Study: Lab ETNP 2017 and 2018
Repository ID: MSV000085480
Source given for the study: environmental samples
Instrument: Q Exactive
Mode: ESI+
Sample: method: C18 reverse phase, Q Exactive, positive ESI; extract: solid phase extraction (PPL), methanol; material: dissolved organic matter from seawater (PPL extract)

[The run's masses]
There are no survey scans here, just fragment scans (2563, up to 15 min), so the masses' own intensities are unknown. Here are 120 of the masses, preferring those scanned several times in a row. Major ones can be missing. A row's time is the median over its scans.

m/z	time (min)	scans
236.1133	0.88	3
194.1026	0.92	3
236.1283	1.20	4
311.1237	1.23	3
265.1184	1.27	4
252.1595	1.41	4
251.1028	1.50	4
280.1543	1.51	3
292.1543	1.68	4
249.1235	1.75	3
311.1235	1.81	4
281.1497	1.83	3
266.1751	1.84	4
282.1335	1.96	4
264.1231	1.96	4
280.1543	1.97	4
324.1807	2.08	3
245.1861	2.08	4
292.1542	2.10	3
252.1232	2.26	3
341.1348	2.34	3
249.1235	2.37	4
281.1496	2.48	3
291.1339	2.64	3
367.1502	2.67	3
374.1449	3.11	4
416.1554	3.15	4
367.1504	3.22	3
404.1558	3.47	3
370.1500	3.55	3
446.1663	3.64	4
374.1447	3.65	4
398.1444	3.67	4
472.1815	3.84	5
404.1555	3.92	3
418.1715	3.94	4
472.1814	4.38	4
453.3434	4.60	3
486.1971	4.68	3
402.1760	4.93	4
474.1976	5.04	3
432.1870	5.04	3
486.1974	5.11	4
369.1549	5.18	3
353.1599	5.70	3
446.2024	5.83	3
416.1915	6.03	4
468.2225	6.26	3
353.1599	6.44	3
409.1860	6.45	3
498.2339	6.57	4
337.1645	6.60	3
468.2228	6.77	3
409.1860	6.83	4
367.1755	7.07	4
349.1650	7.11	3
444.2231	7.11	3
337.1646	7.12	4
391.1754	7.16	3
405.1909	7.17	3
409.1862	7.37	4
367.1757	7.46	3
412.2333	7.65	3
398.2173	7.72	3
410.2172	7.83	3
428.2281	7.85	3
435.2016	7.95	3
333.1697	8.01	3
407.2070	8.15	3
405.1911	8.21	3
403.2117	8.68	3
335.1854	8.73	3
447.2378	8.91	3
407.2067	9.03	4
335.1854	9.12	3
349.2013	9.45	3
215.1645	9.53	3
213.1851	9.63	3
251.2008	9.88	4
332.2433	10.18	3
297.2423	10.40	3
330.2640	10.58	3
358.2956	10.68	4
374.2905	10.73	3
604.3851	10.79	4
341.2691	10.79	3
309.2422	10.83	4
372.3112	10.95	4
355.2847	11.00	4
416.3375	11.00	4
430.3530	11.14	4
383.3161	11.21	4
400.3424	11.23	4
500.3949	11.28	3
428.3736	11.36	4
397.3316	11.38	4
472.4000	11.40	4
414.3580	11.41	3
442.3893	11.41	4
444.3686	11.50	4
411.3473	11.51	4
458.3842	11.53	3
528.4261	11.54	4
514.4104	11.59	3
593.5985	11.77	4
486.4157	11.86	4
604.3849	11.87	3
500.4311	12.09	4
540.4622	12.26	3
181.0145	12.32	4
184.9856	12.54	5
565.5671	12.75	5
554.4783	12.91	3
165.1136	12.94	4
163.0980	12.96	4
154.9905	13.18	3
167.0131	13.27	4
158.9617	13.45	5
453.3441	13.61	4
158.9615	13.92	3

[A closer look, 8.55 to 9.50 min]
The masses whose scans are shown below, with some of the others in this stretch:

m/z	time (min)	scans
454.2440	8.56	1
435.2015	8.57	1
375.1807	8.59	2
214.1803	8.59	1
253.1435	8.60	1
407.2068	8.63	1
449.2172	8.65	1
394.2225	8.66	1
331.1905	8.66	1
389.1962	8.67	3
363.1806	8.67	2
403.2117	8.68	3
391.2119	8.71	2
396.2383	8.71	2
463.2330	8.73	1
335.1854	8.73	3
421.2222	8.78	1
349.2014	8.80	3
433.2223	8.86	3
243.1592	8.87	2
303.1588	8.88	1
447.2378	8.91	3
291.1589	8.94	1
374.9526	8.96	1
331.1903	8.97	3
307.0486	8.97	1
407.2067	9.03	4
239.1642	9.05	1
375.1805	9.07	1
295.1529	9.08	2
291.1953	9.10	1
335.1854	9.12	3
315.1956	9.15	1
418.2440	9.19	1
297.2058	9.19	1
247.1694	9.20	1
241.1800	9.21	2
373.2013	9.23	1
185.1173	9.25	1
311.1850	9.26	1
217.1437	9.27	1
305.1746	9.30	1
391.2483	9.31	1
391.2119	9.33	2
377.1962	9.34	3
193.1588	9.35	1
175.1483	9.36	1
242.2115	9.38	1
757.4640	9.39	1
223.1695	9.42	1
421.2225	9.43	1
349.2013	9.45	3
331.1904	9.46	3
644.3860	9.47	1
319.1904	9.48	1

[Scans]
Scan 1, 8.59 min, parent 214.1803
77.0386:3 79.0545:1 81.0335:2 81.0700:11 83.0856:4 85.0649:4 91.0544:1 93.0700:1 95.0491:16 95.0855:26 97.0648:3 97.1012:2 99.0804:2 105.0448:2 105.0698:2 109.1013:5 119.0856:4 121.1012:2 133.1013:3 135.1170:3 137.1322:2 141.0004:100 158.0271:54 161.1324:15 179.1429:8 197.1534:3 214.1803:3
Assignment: Composition C12H24NO2+; not identified further. Some main peaks are unassigned, so the spectrum may be mixed.

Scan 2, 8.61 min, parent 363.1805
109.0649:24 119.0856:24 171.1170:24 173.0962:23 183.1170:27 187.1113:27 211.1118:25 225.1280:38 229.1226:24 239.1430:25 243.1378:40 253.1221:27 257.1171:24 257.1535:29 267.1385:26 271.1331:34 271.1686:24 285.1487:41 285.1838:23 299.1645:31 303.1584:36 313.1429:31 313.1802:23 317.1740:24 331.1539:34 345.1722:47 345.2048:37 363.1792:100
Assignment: Ion C20H27O6+, likely [M+H]+ of C20H26O6; structure open. Estimated probability 0.87.

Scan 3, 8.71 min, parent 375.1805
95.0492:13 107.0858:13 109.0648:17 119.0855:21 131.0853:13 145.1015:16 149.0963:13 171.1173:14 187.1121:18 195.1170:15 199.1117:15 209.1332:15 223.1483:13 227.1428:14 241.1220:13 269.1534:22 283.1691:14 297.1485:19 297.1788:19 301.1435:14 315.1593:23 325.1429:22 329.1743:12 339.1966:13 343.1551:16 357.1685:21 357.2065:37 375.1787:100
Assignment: Assigned product ions: 325.1429 C20H21O4+, 315.1593 C19H23O4+, 269.1534 C18H21O2+. Composition C21H27O6+; not identified further. Estimated probability 0.96.
Possible structures for C21H26O6 [M+H]+ (probability):
- 0.07 COC(=O)C1CCC(=O)C2C1(C)CCC1C(=O)OC(c3ccoc3)CC12C
- 0.06 COC(=O)C1CC(=O)CC2C1(C)CCC1C(=O)OC(c3ccoc3)CC12C
- 0.04 COC(=O)C1C2CCC3C45CC(c6ccoc6)OC4OC(O2)C13CCC5C
- 0.83 none of these

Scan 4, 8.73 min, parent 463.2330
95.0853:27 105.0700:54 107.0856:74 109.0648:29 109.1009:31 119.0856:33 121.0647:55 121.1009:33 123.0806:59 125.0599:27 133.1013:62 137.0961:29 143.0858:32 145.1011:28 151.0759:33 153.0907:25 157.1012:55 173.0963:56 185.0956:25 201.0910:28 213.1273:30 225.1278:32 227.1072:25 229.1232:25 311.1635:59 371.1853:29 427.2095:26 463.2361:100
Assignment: Assigned ions: 311.1635 C20H23O3+, 133.1013 C10H13+, 123.0806 C8H11O+, 107.0856 C8H11+. Best ion formula, uncertain: C25H35O8+. Estimated probability 0.85.

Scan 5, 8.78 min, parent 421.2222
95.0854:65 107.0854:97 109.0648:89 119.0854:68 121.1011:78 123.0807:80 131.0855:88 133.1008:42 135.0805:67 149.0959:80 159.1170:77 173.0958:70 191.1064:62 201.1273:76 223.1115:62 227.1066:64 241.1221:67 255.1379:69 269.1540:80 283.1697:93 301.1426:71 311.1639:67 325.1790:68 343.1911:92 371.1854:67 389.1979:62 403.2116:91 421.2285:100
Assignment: Best ion formula, uncertain: C23H33O7+. Estimated probability 0.88.

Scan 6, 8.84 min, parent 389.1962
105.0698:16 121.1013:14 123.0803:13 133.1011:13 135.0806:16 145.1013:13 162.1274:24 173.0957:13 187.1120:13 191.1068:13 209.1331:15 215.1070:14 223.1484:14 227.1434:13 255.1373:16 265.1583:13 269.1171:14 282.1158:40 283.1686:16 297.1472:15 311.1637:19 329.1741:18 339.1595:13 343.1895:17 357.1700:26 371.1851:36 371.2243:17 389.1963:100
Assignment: Composition C22H29O6+; not identified further. Estimated probability 1.00.

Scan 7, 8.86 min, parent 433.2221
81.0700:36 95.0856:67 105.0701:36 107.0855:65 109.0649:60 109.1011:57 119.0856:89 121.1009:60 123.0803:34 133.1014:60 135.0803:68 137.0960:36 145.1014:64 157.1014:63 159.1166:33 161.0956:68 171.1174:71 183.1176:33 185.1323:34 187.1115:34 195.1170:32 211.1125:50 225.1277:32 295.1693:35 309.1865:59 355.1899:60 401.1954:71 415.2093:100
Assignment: Best ion formula, uncertain: C24H33O7+. Estimated probability 0.88.

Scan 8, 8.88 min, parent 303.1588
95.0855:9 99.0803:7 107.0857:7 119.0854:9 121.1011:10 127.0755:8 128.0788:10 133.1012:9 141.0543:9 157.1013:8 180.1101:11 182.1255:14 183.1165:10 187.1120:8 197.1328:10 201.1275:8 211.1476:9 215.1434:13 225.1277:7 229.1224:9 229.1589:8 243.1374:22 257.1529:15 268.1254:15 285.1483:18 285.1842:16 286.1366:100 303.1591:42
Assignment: Fragment formulas: 285.1483 C18H21O3+, 257.1529 C17H21O2+, 243.1374 C16H19O2+, 215.1434 C15H19O+, 197.1328 C15H17+, 183.1165 C14H15+. Best ion formula, uncertain: C18H23O4+.

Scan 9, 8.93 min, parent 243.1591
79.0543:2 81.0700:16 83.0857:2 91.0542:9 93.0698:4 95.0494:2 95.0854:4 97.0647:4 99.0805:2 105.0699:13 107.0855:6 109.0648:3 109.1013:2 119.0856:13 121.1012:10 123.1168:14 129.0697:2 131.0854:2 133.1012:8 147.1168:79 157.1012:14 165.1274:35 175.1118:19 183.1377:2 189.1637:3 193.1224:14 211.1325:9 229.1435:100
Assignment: A weak lead: FA 12:2;O2 methyl ester, C13H22O4, [M+H]+. Estimated probability 0.55.

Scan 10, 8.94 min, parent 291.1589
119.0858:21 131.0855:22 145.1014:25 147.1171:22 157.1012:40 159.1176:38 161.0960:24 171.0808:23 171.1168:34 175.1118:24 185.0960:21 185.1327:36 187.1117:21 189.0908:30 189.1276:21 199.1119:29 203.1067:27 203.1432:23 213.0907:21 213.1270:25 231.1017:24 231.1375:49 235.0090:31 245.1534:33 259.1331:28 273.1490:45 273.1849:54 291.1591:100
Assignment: Composition C17H23O4+; not identified further. Estimated probability 1.00.

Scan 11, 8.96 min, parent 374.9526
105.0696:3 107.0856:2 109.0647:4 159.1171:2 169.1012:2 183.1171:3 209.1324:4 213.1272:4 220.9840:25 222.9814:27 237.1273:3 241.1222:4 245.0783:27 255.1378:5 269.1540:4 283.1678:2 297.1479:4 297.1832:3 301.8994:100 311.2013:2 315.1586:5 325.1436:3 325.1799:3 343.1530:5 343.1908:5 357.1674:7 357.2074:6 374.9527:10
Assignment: Ranked ion formulas (unconfirmed): C16H9BrClN2O2+, score 0.59. If right, neutral C16H8BrClN2O2, [M+H]+.

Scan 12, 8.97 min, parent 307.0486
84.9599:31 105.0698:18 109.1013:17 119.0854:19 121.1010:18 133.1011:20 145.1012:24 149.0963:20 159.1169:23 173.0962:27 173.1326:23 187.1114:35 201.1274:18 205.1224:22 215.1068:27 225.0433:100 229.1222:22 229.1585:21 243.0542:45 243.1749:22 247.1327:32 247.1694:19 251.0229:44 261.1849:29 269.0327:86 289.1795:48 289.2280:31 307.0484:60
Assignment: Likely metal adduct ion. This scan alone may not settle the call. Estimated probability 0.86.

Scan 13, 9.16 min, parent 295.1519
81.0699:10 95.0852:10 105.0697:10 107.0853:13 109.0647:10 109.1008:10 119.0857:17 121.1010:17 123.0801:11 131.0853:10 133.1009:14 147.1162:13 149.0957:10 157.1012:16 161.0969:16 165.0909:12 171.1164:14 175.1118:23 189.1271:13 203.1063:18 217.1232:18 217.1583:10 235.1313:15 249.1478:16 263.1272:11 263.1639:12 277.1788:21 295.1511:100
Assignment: Ion C14H24NaO5+, likely [M+Na]+ of C14H24O5; structure open. This ion alone may not settle the call. Estimated probability 0.89.

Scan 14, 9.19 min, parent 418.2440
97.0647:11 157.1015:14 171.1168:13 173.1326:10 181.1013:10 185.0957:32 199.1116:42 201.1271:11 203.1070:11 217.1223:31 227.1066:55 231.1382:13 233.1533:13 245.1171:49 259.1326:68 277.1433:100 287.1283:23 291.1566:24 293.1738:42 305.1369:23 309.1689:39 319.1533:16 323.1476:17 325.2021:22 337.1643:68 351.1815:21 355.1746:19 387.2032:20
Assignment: Ion C20H36NO8+, likely [M+NH4]+ of C20H32O8; structure open. Estimated probability 0.97.

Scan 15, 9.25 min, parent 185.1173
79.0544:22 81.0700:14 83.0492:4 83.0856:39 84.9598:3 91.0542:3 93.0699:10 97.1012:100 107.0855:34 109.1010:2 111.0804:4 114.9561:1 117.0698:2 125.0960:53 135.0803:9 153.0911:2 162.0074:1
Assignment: Fragment formulas: 125.0960 C8H13O+, 97.1012 C7H13+. [M+H-H2O]+ of C10H18O4; best candidate, uncertain: COC(=O)CCCCCCCC(=O)O. Estimated probability 0.60.
Possible structures for C10H18O4 [M+H-H2O]+ (probability):
- 0.60 COC(=O)CCCCCCCC(=O)O
- 0.06 Sebacic acid, O=C(O)CCCCCCCCC(=O)O
- 0.34 none of these

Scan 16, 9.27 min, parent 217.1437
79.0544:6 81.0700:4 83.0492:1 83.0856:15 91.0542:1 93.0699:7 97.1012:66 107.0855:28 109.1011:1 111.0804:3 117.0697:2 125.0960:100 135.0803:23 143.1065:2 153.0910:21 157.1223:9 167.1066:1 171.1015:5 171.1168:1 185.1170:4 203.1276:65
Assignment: Peaks explained: 203.1276 C10H19O4+, 125.0960 C8H13O+, 107.0855 C8H11+, 97.1012 C7H13+. Likely Dimethyl azelate, COC(=O)CCCCCCCC(=O)OC (C11H20O4, [M+H]+). Estimated probability 0.71. Class: Fatty Acyls.
Possible structures for C11H20O4 [M+H]+ (probability):
- 0.71 Dimethyl azelate, COC(=O)CCCCCCCC(=O)OC
- 0.04 10-Methoxy-10-oxodecanoic acid, COC(=O)CCCCCCCCC(=O)O
- 0.25 none of these

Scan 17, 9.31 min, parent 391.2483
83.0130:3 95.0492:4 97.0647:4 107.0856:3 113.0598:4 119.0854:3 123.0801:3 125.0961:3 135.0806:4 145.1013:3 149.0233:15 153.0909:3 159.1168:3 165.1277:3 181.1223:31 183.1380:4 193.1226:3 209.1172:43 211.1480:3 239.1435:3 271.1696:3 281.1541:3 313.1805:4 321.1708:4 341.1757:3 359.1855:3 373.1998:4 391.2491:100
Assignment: Ion C23H35O5+, likely [M+H]+ of C23H34O5; structure open. Estimated probability 0.83.

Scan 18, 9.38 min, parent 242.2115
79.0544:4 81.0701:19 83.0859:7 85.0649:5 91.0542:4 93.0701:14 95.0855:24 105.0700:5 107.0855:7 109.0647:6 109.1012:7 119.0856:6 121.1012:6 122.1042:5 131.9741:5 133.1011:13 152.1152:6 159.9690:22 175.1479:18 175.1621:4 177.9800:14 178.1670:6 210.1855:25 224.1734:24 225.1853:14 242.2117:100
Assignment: Assigned product ions: 225.1853 C14H25O2+, 210.1855 C13H24NO+, 175.1479 C13H19+, 95.0855 C7H11+, 93.0701 C7H9+, 81.0701 C6H9+. Ion C14H28NO2+, likely [M+H]+ of C14H27NO2; structure open. Estimated probability 0.80.
Possible structures for C14H27NO2 [M+H]+ (probability):
- 0.44 methyl (Z)-13-aminotridec-8-enoate, COC(=O)CCCCCCC=CCCCCN
- 0.05 methyl 2-[1-(aminomethyl)-4-tert-butylcyclohexyl]acetate, COC(=O)CC1(CN)CCC(C(C)(C)C)CC1
- 0.51 none of these

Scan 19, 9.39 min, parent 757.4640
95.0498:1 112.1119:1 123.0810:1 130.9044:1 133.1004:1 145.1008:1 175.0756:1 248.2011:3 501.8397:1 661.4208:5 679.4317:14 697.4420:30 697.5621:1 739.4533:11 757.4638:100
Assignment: Ion C42H65N2O10+, likely [M+H]+ of C42H64N2O10; structure open. Estimated probability 0.73.
Possible structures for C42H64N2O10 [M+H]+ (probability):
- 0.05 CNCCNCC1(O)C2OC(=O)C=C2C2C(CC3(O)C2(C)CCC2C3(O)CC3CC(C(C)C4CCCC4)CCC4C(O)CCC2(C=O)C34OC(C)=O)C1O (in silico)
- 0.03 CNCCNCC1(O)C2OC(=O)C=C2C2C(CC3(OC(C)=O)C2(C)CCC2C3(O)CC3CC(C(C)C4CCCC4)CCC4C(O)CCC2(C=O)C34O)C1O (in silico)
- 0.03 CNCCNCC1(O)C2OC(=O)C=C2C2C(CC3(O)C2(C)CCC2C3(O)CC3CC(C(C)C4CCCC4)CCC4C(OC(C)=O)CCC2(C=O)C34O)C1O (in silico)
- 0.89 none of these

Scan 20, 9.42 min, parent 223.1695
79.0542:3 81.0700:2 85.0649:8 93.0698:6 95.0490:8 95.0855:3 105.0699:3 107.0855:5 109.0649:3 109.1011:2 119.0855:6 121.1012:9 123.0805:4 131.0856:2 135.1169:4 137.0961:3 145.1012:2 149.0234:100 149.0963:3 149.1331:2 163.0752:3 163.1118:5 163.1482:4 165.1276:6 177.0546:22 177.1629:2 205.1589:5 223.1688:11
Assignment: Fragments: 121.1012 C9H13+, 85.0649 C5H9O+. Composition C14H23O2+; not identified further. Some main peaks are unassigned, so the spectrum may be mixed.

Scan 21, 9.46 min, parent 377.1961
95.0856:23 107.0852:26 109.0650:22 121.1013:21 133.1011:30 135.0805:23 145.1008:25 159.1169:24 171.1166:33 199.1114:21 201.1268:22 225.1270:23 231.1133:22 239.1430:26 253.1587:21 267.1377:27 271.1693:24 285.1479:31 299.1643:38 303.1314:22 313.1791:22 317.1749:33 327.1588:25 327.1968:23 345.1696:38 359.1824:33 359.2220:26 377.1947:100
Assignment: Ion C21H29O6+, likely [M+H]+ of C21H28O6; structure open. Estimated probability 0.82. Class: Prenol lipids.

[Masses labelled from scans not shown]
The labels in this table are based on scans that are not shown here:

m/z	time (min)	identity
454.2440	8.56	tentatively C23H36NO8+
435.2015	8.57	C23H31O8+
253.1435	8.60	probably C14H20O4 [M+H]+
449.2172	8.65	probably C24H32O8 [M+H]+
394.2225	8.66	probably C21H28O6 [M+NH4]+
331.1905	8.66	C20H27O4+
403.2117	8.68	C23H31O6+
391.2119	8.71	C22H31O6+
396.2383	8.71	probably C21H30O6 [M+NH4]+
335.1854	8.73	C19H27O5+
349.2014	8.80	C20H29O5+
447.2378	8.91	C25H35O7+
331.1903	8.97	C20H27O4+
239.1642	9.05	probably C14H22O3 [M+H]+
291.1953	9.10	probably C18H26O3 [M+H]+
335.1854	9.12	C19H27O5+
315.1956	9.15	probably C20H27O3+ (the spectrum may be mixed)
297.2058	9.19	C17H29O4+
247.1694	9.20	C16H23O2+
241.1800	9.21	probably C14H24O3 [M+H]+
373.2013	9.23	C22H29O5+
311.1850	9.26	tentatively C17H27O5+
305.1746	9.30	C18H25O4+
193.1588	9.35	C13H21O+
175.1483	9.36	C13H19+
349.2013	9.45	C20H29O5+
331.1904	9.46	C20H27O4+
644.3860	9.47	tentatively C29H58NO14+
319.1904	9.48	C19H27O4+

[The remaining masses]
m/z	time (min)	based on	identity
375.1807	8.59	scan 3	C21H27O6+
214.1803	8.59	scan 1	probably C12H24NO2+ (the spectrum may be mixed)
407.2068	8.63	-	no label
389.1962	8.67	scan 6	C22H29O6+
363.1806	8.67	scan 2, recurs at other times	probably C20H26O6 [M+H]+ (perhaps background, or a peak's tail)
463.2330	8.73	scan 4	tentatively C25H35O8+
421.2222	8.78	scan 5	tentatively C23H33O7+
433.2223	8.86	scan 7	tentatively C24H33O7+
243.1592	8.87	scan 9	tentatively FA 12:2;O2 methyl ester, C13H22O4 [M+H]+
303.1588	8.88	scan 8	tentatively C18H23O4+
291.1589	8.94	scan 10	C17H23O4+
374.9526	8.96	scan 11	no label
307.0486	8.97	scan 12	probably a metal adduct ion
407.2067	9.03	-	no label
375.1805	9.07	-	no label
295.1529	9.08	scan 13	probably C14H24O5 [M+Na]+
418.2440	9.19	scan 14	probably C20H32O8 [M+NH4]+
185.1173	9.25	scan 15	tentatively COC(=O)CCCCCCCC(=O)O, C10H18O4 [M+H-H2O]+
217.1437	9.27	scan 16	likely Dimethyl azelate, C11H20O4 [M+H]+
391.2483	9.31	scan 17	probably C23H34O5 [M+H]+
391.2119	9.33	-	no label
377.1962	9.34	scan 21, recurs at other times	probably C21H28O6 [M+H]+ (perhaps background, or a peak's tail)
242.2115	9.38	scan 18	probably C14H27NO2 [M+H]+
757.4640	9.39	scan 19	probably C42H64N2O10 [M+H]+
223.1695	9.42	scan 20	probably C14H23O2+ (the spectrum may be mixed)
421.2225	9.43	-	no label